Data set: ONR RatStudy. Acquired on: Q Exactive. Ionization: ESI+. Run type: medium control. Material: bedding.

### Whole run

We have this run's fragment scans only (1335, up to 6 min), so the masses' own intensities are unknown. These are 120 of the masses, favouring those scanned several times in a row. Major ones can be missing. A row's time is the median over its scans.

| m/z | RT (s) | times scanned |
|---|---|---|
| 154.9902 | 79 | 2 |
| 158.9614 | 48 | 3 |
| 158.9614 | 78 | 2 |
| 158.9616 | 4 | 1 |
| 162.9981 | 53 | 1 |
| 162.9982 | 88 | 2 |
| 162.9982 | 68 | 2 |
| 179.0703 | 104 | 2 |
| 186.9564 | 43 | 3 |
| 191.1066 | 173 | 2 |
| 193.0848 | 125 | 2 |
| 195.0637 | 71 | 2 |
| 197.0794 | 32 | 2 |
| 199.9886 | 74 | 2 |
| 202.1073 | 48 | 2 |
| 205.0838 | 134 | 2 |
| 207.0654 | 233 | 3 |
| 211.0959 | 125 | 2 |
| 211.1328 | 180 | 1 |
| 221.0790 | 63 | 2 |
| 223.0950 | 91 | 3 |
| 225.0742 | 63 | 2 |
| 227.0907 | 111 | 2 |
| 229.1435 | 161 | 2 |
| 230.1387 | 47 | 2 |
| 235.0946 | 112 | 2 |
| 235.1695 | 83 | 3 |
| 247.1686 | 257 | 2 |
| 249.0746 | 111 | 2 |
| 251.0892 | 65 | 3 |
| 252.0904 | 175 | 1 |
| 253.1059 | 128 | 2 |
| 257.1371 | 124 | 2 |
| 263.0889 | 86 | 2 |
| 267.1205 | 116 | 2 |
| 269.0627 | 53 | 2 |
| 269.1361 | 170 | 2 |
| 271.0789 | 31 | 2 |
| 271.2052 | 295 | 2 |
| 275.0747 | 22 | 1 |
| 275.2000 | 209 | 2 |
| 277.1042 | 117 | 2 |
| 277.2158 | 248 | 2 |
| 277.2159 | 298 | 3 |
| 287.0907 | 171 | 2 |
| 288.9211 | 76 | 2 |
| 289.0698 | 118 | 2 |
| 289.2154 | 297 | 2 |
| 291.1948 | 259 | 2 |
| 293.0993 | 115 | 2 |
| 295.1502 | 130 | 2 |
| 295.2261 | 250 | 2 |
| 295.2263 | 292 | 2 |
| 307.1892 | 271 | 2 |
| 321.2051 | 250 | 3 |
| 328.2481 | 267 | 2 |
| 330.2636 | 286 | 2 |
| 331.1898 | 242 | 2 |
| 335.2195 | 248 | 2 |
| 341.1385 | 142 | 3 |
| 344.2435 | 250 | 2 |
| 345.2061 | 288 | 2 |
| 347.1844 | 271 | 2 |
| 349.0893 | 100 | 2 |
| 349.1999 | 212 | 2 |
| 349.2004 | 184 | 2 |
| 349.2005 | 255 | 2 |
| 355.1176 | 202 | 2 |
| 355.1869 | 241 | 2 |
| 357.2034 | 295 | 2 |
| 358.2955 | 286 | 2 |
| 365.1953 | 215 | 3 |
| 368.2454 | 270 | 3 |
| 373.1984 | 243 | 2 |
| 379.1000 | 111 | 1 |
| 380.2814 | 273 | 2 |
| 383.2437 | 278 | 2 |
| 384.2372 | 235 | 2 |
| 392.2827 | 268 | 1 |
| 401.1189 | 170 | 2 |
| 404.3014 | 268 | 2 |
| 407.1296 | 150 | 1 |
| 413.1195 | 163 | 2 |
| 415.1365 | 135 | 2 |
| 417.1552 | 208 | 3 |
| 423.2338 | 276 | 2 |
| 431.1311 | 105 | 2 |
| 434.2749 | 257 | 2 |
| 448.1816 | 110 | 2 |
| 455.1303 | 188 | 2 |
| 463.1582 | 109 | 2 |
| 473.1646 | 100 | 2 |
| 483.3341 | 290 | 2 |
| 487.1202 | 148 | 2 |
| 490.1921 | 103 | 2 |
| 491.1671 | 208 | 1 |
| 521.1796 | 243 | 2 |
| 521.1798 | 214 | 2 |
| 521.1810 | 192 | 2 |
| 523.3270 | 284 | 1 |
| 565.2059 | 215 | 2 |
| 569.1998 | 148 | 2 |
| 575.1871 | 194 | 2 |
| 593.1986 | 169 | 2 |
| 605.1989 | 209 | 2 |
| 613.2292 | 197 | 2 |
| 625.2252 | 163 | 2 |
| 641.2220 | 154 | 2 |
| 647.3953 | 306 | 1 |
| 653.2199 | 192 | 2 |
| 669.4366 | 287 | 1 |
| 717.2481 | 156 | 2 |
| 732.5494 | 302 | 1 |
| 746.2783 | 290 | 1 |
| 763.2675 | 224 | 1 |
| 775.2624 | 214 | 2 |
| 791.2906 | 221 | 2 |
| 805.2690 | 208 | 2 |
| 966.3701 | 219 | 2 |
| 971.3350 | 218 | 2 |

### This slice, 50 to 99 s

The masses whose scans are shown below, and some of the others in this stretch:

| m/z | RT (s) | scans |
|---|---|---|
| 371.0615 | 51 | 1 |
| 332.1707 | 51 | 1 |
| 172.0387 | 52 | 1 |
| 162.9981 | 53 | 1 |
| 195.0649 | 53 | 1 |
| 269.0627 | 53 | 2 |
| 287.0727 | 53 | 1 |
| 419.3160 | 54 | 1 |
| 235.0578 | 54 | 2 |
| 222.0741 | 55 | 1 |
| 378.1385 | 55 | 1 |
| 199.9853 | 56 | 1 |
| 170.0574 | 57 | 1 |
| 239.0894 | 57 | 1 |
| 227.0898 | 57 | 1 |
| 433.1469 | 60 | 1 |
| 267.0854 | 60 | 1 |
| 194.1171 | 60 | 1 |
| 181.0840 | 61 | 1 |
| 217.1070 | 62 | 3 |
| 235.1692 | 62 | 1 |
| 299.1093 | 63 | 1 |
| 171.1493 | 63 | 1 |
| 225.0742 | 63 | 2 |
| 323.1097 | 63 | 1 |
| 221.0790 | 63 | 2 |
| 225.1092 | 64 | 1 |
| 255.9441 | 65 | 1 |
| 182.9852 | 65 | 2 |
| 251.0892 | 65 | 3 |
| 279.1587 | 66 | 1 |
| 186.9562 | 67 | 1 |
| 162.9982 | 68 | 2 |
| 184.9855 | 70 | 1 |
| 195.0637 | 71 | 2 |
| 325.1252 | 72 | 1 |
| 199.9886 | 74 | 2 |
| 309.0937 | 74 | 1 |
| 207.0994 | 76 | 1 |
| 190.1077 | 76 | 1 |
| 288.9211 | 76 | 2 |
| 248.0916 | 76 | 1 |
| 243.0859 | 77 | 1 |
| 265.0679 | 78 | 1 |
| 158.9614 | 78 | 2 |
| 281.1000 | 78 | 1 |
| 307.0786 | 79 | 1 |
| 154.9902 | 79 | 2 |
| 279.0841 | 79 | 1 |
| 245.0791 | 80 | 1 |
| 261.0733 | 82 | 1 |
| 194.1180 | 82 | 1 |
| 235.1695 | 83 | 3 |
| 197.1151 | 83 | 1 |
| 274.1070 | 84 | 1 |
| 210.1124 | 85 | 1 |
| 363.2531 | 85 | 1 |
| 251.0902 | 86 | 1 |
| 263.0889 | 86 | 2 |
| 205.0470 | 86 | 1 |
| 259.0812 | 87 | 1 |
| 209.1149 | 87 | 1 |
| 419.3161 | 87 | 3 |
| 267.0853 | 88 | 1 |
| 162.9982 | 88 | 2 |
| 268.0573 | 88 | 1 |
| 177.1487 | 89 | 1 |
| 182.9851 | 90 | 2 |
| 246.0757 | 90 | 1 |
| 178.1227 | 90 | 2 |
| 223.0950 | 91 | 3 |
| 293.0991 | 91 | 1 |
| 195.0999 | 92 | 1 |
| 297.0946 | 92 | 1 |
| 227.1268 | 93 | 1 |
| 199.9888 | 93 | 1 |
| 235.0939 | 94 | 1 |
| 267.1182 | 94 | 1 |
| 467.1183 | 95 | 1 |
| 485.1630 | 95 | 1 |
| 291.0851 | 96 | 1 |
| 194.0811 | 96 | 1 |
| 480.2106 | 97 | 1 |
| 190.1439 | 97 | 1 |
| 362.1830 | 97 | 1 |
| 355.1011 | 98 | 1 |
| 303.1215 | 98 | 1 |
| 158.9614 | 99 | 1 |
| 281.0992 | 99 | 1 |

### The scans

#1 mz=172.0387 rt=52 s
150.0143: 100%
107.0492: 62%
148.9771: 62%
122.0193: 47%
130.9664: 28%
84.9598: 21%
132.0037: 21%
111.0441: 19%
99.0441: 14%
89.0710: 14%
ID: No confident formula. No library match.

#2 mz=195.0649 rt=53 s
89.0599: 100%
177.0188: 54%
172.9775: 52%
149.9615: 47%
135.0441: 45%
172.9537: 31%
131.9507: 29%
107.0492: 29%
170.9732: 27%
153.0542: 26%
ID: Ion C10H11O4+, likely [M+H]+ of C10H10O4; structure open.

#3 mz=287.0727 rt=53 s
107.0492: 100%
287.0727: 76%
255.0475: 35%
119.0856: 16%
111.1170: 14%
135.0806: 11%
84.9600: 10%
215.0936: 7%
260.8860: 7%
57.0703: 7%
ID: Losses from the precursor: CH4O to 255.0475. Low-mass fragments fit 119.0856 C9H11+, 57.0703 C4H9+. Tentative formulas, best first: C16H15O3S+, score 0.27; C10H16NaO8+, score 0.16. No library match.

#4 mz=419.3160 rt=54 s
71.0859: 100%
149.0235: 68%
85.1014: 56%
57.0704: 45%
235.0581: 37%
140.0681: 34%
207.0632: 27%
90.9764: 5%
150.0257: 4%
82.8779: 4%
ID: Ion C26H43O4+, likely [M+H]+ of C26H42O4; structure open. Likely class: Benzene and substituted derivatives.
Peaks: 57.0704 C4H9+; 71.0859 C5H11+; 85.1014 C6H13+; 149.0235 C8H5O3+

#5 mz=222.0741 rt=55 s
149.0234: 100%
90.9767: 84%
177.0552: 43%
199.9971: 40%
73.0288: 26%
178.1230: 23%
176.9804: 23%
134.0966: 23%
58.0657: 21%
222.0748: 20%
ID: Low-mass fragments fit 73.0288 C3H5O2+, 58.0657 C3H8N+. No confident formula. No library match.

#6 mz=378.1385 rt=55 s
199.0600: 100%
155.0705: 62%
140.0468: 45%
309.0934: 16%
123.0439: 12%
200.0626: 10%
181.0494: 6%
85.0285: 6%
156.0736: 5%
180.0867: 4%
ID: [M+NH4]+ of C15H20O10: Glucosyringic acid, COc1cc(C(=O)O)cc(OC)c1OC1OC(CO)C(O)C(O)C1O, or an isomer much like it. Likely class: Tannins.
Candidates for C15H20O10 [M+NH4]+, with the chance of each: Glucosyringic acid, COc1cc(C(=O)O)cc(OC)c1OC1OC(CO)C(O)C(O)C1O 0.40; Benzoic acid + 1O, 2MeO, O-Hex, COc1cc(C(=O)OC2OC(CO)C(O)C(O)C2O)cc(OC)c1O 0.12; not listed 0.48
Peaks: 85.0285 C4H5O2+; 123.0439 C7H7O2+; 140.0468 C7H8O3+•; 155.0705 C8H11O3+; 181.0494 C9H9O4+ (C6H15NO6 lost); 199.0600 C9H11O5+ (C6H13NO5 lost)

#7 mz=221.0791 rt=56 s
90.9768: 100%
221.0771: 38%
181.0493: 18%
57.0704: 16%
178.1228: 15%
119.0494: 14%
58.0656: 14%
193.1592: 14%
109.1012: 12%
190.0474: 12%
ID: Low-mass fragments fit 109.1012 C8H13+, 58.0656 C3H8N+, 57.0704 C4H9+. No confident formula. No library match.

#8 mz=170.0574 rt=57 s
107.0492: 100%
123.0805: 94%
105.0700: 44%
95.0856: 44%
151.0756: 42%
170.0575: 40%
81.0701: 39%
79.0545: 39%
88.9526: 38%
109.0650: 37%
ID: Low-mass fragments fit 109.0650 C7H9O+, 105.0700 C8H9+, 79.0545 C6H7+. No confident formula. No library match.

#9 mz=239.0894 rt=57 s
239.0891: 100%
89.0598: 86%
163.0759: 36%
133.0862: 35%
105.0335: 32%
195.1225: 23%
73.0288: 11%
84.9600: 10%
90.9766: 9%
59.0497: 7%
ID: Low-mass fragments fit 133.0862 C6H13O3+, 89.0598 C4H9O2+, 73.0288 C3H5O2+, 59.0497 C3H7O+. Commonly read as 133.0862 (polyethylene glycol unit), 89.0598 (polyethylene glycol unit), though other structures fit. No confident formula. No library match.

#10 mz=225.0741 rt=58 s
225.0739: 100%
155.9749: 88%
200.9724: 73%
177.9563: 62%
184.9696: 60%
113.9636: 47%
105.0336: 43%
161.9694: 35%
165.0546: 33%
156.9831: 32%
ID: No confident formula. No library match.

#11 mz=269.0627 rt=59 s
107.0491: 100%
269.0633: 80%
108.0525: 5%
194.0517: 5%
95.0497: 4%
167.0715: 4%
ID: Ion formula probably C10H14NaO7+. A better scan would help confirm this.
Peaks: 95.0497 C6H7O+ (C4H7NaO6 lost); 107.0491 C7H7O+ (C3H7NaO6 lost); 269.0633 C10H14NaO7+ (precursor)

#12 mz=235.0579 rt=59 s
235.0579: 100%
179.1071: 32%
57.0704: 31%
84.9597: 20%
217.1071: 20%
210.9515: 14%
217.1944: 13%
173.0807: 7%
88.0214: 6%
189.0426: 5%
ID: Low-mass fragments fit 57.0704 C4H9+. No confident formula. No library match.

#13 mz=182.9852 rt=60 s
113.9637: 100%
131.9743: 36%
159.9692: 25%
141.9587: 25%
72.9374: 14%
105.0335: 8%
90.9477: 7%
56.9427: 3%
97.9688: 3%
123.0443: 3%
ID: Reads as inorganic or metal-containing ion.

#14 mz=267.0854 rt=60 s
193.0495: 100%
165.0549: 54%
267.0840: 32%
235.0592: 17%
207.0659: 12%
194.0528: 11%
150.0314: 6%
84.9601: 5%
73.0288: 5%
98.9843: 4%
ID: Ion C13H15O6+, likely [M+H]+ of C13H14O6; structure open.
Candidates for C13H14O6 [M+H]+, with the chance of each: COC(=O)CC1OC(=O)c2c(OC)cc(OC)cc21 0.08; COC(=O)CC1OC(=O)c2c1ccc(OC)c2OC (in silico) 0.06; not listed 0.86
Peaks: 73.0288 C3H5O2+ (C10H10O4 lost); 165.0549 C9H9O3+ (C4H6O3 lost); 193.0495 C10H9O4+ (C3H6O2 lost); 207.0659 C11H11O4+ (C2H4O2 lost); 235.0592 C12H11O5+ (CH4O lost); 267.0840 C13H15O6+ (precursor)

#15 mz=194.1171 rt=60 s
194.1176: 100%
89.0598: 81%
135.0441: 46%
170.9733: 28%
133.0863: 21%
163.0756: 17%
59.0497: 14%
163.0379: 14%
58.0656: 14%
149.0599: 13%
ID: The ion is C11H16NO2+.
Peaks: 58.0656 C3H8N+ (C8H8O2 lost); 59.0497 C3H7O+ (C8H9NO lost); 135.0441 C8H7O2+ (C3H9N lost); 149.0599 C9H9O2+ (C2H7N lost); 163.0756 C10H11O2+ (CH5N lost); 194.1176 C11H16NO2+ (precursor)

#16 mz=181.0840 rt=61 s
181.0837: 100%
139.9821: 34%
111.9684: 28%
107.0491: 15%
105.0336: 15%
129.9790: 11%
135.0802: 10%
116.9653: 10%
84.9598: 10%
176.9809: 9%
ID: Ion formula probably C8H14NaO3+. This spectrum alone may not be enough to confirm it.

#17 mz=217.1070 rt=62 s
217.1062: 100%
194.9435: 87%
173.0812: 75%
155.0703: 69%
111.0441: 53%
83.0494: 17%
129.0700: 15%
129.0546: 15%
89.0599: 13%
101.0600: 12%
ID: Ion formula probably C10H17O5+. A better scan would help confirm this.
Peaks: 83.0494 C5H7O+ (C5H10O4 lost); 89.0599 C4H9O2+ (C6H8O3 lost); 101.0600 C5H9O2+ (C5H8O3 lost); 111.0441 C6H7O2+ (C4H10O3 lost); 129.0546 C6H9O3+ (C4H8O2 lost); 155.0703 C8H11O3+ (C2H6O2 lost); 173.0812 C8H13O4+ (C2H4O lost); 217.1062 C10H17O5+ (precursor)

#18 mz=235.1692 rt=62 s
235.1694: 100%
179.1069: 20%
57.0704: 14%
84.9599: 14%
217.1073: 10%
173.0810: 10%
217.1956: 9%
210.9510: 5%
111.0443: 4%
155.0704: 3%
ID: [M+H]+ of C15H22O2, probably 3,5-Ditert-butyl-4-hydroxybenzaldehyde, CC(C)(C)c1cc(C=O)cc(C(C)(C)C)c1O.

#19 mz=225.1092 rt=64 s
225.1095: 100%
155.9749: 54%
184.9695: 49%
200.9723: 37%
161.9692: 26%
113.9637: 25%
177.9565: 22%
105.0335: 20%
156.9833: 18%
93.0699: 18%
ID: Ion formula probably C10H18NaO4+. This spectrum alone may not be enough to confirm it.

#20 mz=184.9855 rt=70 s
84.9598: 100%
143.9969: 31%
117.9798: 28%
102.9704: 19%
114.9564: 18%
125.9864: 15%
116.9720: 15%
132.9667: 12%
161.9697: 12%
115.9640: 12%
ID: Reads as inorganic or metal-containing ion.

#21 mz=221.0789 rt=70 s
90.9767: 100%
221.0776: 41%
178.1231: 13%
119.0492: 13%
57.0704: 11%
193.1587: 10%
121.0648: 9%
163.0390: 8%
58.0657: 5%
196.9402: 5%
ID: Ion formula probably C10H14NaO4+. This spectrum alone may not be enough to confirm it. Much of the strong signal is not assigned to this ion.

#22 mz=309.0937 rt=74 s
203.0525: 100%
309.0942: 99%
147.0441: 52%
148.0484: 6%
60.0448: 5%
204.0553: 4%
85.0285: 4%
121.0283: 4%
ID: Ion C13H18NaO7+, likely [M+Na]+ of C13H18O7; structure open.
Peaks: 85.0285 C4H5O2+; 147.0441 C9H7O2+; 203.0525 C6H12NaO6+ (C7H6O lost); 309.0942 C13H18NaO7+ (precursor)

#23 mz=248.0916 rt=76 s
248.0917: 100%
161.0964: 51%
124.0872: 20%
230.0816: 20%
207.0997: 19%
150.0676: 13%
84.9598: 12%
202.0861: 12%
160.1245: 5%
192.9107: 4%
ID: Ion formula probably C13H14NO4+.
Peaks: 150.0676 C9H10O2+•; 161.0964 C11H13O+ (C2HNO3 lost); 202.0861 C12H12NO2+ (CH2O2 lost); 230.0816 C13H12NO3+ (H2O lost); 248.0917 C13H14NO4+ (precursor)

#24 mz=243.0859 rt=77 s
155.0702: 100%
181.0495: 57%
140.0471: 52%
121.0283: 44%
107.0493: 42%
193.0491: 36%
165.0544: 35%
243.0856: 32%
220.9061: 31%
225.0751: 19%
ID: Ion C11H15O6+; neutral C11H14O6, RDBE 5; structure open.
Peaks: 107.0493 C7H7O+ (C4H8O5 lost); 121.0283 C7H5O2+ (C4H10O4 lost); 140.0471 C7H8O3+•; 155.0702 C8H11O3+ (C3H4O3 lost); 165.0544 C9H9O3+ (C2H6O3 lost); 181.0495 C9H9O4+ (C2H6O2 lost); 193.0491 C10H9O4+; 225.0751 C11H13O5+ (H2O lost); 243.0856 C11H15O6+ (precursor)

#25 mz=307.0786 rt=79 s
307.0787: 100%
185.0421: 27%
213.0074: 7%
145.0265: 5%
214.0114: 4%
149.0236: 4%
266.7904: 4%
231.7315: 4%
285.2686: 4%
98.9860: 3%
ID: Ion C13H16NaO7+, likely [M+Na]+ of C13H16O7; structure open.
Candidates for C13H16O7 [M+Na]+, with the chance of each: Helicin, O=Cc1ccccc1OC1OC(CO)C(O)C(O)C1O 0.19; Benzoyl-beta-D-glucoside, O=C(OC1OC(CO)C(O)C(O)C1O)c1ccccc1 0.07; Helicid, O=Cc1ccc(OC2OC(CO)C(O)C(O)C2O)cc1 0.07; not listed 0.67
Peaks: 145.0265 C7H6NaO2+ (C6H10O5 lost); 149.0236 C8H5O3+ (C5H11NaO4 lost); 185.0421 C6H10NaO5+ (C7H6O2 lost); 214.0114 C8H6O7+•; 307.0787 C13H16NaO7+ (precursor)

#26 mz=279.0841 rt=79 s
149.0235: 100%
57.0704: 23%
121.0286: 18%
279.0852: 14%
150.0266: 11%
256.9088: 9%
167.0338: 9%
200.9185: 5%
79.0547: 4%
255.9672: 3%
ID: Ion formula probably C12H16NaO6+. This ion alone may not settle the call.
Peaks: 57.0704 C4H9+; 121.0286 C7H5O2+ (C5H11NaO4 lost); 149.0235 C8H5O3+; 167.0338 C8H7O4+ (C4H9NaO2 lost); 279.0852 C12H16NaO6+ (precursor)

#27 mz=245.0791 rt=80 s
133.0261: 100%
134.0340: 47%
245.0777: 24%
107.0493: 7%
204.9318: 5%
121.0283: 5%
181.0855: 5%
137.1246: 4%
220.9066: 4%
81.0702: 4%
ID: Ion formula probably C12H14NaO4+.
Peaks: 107.0493 C7H7O+ (C5H7NaO3 lost); 121.0283 C7H5O2+ (C5H9NaO2 lost); 133.0261 C6H6NaO2+ (C6H8O2 lost); 181.0855 C10H13O3+ (C2HNaO lost); 245.0777 C12H14NaO4+ (precursor)

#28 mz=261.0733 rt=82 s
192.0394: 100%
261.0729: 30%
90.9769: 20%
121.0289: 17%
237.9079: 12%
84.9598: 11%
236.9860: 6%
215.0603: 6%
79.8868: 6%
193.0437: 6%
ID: Ion C12H14NaO5+, likely [M+Na]+ of C12H14O5; structure open.
Candidates for C12H14O5 [M+Na]+, with the chance of each: (4-hydroxy-3,5-dimethoxyphenyl) 2-methylprop-2-enoate, C=C(C)C(=O)Oc1cc(OC)c(O)c(OC)c1 0.07; (4-hydroxy-2,6-dimethoxyphenyl) 2-methylprop-2-enoate, C=C(C)C(=O)Oc1c(OC)cc(O)cc1OC 0.05; not listed 0.88
Peaks: 121.0289 C7H5O2+ (C5H9NaO3 lost); 192.0394 C8H9NaO4+•; 261.0729 C12H14NaO5+ (precursor)

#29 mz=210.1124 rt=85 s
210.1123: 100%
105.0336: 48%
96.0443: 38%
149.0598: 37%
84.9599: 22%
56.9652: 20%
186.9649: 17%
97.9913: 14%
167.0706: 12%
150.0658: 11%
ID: The ion is C11H16NO3+.
Peaks: 96.0443 C5H6NO+ (C6H10O2 lost); 105.0336 C7H5O+ (C4H11NO2 lost); 149.0598 C9H9O2+ (C2H7NO lost); 167.0706 C9H11O3+ (C2H5N lost); 210.1123 C11H16NO3+ (precursor)

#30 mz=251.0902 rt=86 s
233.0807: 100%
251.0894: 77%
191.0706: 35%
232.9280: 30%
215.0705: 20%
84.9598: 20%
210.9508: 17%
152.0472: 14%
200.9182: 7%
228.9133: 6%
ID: Losses from the precursor: H2O to 233.0807, 2 H2O to 215.0705. No confident formula. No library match.

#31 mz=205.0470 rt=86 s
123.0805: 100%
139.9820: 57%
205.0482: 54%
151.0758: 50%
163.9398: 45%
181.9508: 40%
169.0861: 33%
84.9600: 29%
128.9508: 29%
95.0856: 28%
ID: No confident formula. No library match.

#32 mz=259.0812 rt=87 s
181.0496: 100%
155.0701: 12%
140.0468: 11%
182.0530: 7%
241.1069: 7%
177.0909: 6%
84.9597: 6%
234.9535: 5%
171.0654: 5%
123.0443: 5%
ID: Ion C11H15O7+, likely [M+H]+ of C11H14O7; structure open. Likely class: Benzene and substituted derivatives.
Peaks: 123.0443 C7H7O2+ (C4H8O5 lost); 140.0468 C7H8O3+•; 155.0701 C8H11O3+ (C3H4O4 lost); 171.0654 C8H11O4+ (C3H4O3 lost); 181.0496 C9H9O4+ (C2H6O3 lost)

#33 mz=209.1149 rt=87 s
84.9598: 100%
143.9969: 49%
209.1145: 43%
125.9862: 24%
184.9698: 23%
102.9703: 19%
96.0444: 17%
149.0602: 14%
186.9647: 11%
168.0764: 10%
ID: Ion formula probably C10H18NaO3+. This spectrum alone may not be enough to confirm it. Much of the strong signal is not assigned to this ion.

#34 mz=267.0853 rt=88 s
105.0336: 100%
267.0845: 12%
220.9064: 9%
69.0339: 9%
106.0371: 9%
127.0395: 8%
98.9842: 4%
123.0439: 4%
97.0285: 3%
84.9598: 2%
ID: The ion is C13H15O6+. Likely class: Benzene and substituted derivatives.
Candidates, with the chance of each: vacciniin, O=C(OCC1OC(O)C(O)C(O)C1O)c1ccccc1 as [M+H-H2O]+ 0.24; O=C(OC1C(CO)OC(O)C(O)C1O)c1ccccc1 as [M+H-H2O]+ 0.04; O=C(OC1C(O)C2COC(O2)C1O)c1ccccc1 as [M+H]+ 0.03; O=C(OC1C2OCC(O2)C(O)C1O)c1ccccc1 as [M+H]+ 0.03; O=C(OC1C2COC(O2)C(O)C1O)c1ccccc1 as [M+H]+ 0.03; not listed 0.63
Peaks: 69.0339 C4H5O+ (C9H10O5 lost); 105.0336 C7H5O+ (C6H10O5 lost); 127.0395 C6H7O3+ (C7H8O3 lost); 267.0845 C13H15O6+ (precursor)

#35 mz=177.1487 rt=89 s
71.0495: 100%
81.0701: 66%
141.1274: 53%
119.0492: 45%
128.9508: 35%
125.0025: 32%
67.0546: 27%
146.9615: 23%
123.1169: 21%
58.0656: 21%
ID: Ion C9H21O3+, likely [M+H]+ of C9H20O3; structure open.
Peaks: 67.0546 C5H7+; 71.0495 C4H7O+; 81.0701 C6H9+; 123.1169 C9H15+ (3 H2O lost); 141.1274 C9H17O+ (2 H2O lost)

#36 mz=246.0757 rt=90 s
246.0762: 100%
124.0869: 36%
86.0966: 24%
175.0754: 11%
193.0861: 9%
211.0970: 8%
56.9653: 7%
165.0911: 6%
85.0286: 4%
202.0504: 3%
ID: Low-mass fragments fit 86.0966 C5H12N+, 85.0286 C4H5O2+. Commonly read as 86.0966 (leucine or isoleucine immonium), though other structures fit. No confident formula. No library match.

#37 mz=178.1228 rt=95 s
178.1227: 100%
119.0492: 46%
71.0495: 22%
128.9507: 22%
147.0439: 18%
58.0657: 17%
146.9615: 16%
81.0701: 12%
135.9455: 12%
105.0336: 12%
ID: [M]+ of C11H16NO, probably trimethyl(phenacyl)azanium, C[N+](C)(C)CC(=O)c1ccccc1.
Candidates for C11H16NO [M]+, with the chance of each: trimethyl(phenacyl)azanium, C[N+](C)(C)CC(=O)c1ccccc1 0.73; not listed 0.27
Peaks: 58.0657 C3H8N+ dimethyliminium; 71.0495 C4H7O+ (C7H9N lost); 81.0701 C6H9+ (C5H7NO lost); 105.0336 C7H5O+ benzoyl; 119.0492 C8H7O+ from *CC(=O)c1ccccc1; 178.1227 C11H16NO+ (precursor)

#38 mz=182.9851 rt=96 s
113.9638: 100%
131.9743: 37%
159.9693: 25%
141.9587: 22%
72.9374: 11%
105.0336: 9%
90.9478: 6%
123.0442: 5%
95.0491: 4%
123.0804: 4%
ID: Reads as inorganic or metal-containing ion.

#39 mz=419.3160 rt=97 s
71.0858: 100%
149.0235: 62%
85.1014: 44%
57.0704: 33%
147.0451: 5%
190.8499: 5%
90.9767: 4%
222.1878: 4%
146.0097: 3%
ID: Ion C26H43O4+, likely [M+H]+ of C26H42O4; structure open. Likely class: Benzene and substituted derivatives.
Peaks: 57.0704 C4H9+; 71.0858 C5H11+; 85.1014 C6H13+; 147.0451 C9H7O2+; 149.0235 C8H5O3+

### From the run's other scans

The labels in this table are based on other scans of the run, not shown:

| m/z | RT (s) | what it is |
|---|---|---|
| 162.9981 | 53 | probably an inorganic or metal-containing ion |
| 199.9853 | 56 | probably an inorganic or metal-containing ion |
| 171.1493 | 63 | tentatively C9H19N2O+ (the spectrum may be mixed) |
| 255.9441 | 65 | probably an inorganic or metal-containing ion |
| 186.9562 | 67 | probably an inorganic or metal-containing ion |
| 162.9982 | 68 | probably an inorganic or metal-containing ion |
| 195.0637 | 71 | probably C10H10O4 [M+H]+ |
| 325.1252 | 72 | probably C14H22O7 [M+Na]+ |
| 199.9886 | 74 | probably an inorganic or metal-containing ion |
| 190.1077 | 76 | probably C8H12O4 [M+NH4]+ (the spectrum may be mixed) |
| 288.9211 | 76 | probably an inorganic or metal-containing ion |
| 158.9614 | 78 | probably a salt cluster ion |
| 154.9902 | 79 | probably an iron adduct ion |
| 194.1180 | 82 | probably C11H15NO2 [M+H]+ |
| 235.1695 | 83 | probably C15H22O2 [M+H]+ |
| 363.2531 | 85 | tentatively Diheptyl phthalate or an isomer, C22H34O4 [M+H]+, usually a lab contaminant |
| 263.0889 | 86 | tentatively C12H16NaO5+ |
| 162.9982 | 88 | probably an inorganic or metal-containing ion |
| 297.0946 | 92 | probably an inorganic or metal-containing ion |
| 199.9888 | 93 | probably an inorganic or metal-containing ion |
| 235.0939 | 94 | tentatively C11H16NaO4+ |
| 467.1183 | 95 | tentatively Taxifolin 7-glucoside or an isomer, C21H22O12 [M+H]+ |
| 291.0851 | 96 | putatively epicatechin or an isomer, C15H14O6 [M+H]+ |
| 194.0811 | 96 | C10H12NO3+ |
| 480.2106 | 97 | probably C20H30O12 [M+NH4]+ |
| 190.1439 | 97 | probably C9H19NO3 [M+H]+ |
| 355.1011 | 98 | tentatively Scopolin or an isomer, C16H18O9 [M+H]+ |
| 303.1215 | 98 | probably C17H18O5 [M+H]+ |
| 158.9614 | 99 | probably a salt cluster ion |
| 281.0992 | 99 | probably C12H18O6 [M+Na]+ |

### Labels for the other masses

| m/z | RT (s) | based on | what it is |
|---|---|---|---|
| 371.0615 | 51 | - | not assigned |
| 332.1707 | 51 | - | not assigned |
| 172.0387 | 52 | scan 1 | not assigned |
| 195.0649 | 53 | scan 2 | probably C10H10O4 [M+H]+ |
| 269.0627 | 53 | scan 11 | tentatively C10H14NaO7+ |
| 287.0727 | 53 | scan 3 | not assigned |
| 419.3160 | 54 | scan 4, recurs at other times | probably C26H42O4 [M+H]+ (perhaps background, or a peak's tail) |
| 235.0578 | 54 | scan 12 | not assigned |
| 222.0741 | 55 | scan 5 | not assigned |
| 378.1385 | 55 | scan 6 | Glucosyringic acid or an isomer, C15H20O10 [M+NH4]+ |
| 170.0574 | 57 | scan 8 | not assigned |
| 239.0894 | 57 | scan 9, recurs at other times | not assigned (perhaps background, or a peak's tail) |
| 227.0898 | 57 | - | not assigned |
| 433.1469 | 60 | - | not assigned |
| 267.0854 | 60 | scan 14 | probably C13H14O6 [M+H]+ |
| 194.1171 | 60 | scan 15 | C11H16NO2+ |
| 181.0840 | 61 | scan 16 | tentatively C8H14NaO3+ |
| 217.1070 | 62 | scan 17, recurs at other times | tentatively C10H17O5+ (perhaps background, or a peak's tail) |
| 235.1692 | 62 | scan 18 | likely 3,5-Ditert-butyl-4-hydroxybenzaldehyde, C15H22O2 [M+H]+, usually a lab contaminant |
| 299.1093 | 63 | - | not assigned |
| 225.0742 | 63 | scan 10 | not assigned |
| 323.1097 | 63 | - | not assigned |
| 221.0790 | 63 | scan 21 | tentatively C10H14NaO4+ (the spectrum may be mixed) |
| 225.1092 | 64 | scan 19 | tentatively C10H18NaO4+ |
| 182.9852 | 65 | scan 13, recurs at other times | probably an inorganic or metal-containing ion (perhaps background, or a peak's tail) |
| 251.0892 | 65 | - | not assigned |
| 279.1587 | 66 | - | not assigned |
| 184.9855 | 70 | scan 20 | probably an inorganic or metal-containing ion |
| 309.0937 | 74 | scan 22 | probably C13H18O7 [M+Na]+ |
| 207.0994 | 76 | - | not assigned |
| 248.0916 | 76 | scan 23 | tentatively C13H14NO4+ |
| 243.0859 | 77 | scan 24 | C11H15O6+ |
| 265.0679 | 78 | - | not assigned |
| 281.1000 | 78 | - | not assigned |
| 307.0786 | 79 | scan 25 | probably C13H16O7 [M+Na]+ |
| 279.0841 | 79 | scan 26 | tentatively C12H16NaO6+ |
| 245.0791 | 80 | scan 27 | tentatively C12H14NaO4+ |
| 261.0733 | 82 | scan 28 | probably C12H14O5 [M+Na]+ |
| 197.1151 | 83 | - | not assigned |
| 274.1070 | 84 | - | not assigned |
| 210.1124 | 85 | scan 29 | C11H16NO3+ |
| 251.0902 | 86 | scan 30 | not assigned |
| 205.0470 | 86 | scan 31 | not assigned |
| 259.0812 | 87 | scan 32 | probably C11H14O7 [M+H]+ |
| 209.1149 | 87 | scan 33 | tentatively C10H18NaO3+ (the spectrum may be mixed) |
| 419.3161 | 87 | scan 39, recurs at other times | probably C26H42O4 [M+H]+ (perhaps background, or a peak's tail) |
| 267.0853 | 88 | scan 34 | C13H15O6+ |
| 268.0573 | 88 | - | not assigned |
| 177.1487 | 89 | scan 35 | probably C9H20O3 [M+H]+ |
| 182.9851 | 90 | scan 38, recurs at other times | probably an inorganic or metal-containing ion (perhaps background, or a peak's tail) |
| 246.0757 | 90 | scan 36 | not assigned |
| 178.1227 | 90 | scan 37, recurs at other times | likely trimethyl(phenacyl)azanium, C11H16NO [M]+ (perhaps background, or a peak's tail) |
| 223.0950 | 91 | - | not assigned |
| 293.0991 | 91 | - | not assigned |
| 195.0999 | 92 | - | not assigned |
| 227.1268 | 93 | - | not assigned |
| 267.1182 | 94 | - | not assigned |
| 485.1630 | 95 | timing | probably [M+Na]+ of the molecule that gives 480.2106 (C20H30O12) |
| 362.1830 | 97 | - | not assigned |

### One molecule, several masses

- At 97 s, 2 masses probably come from one molecule, C20H30O12: 480.2106 [M+NH4]+ and 485.1630 [M+Na]+.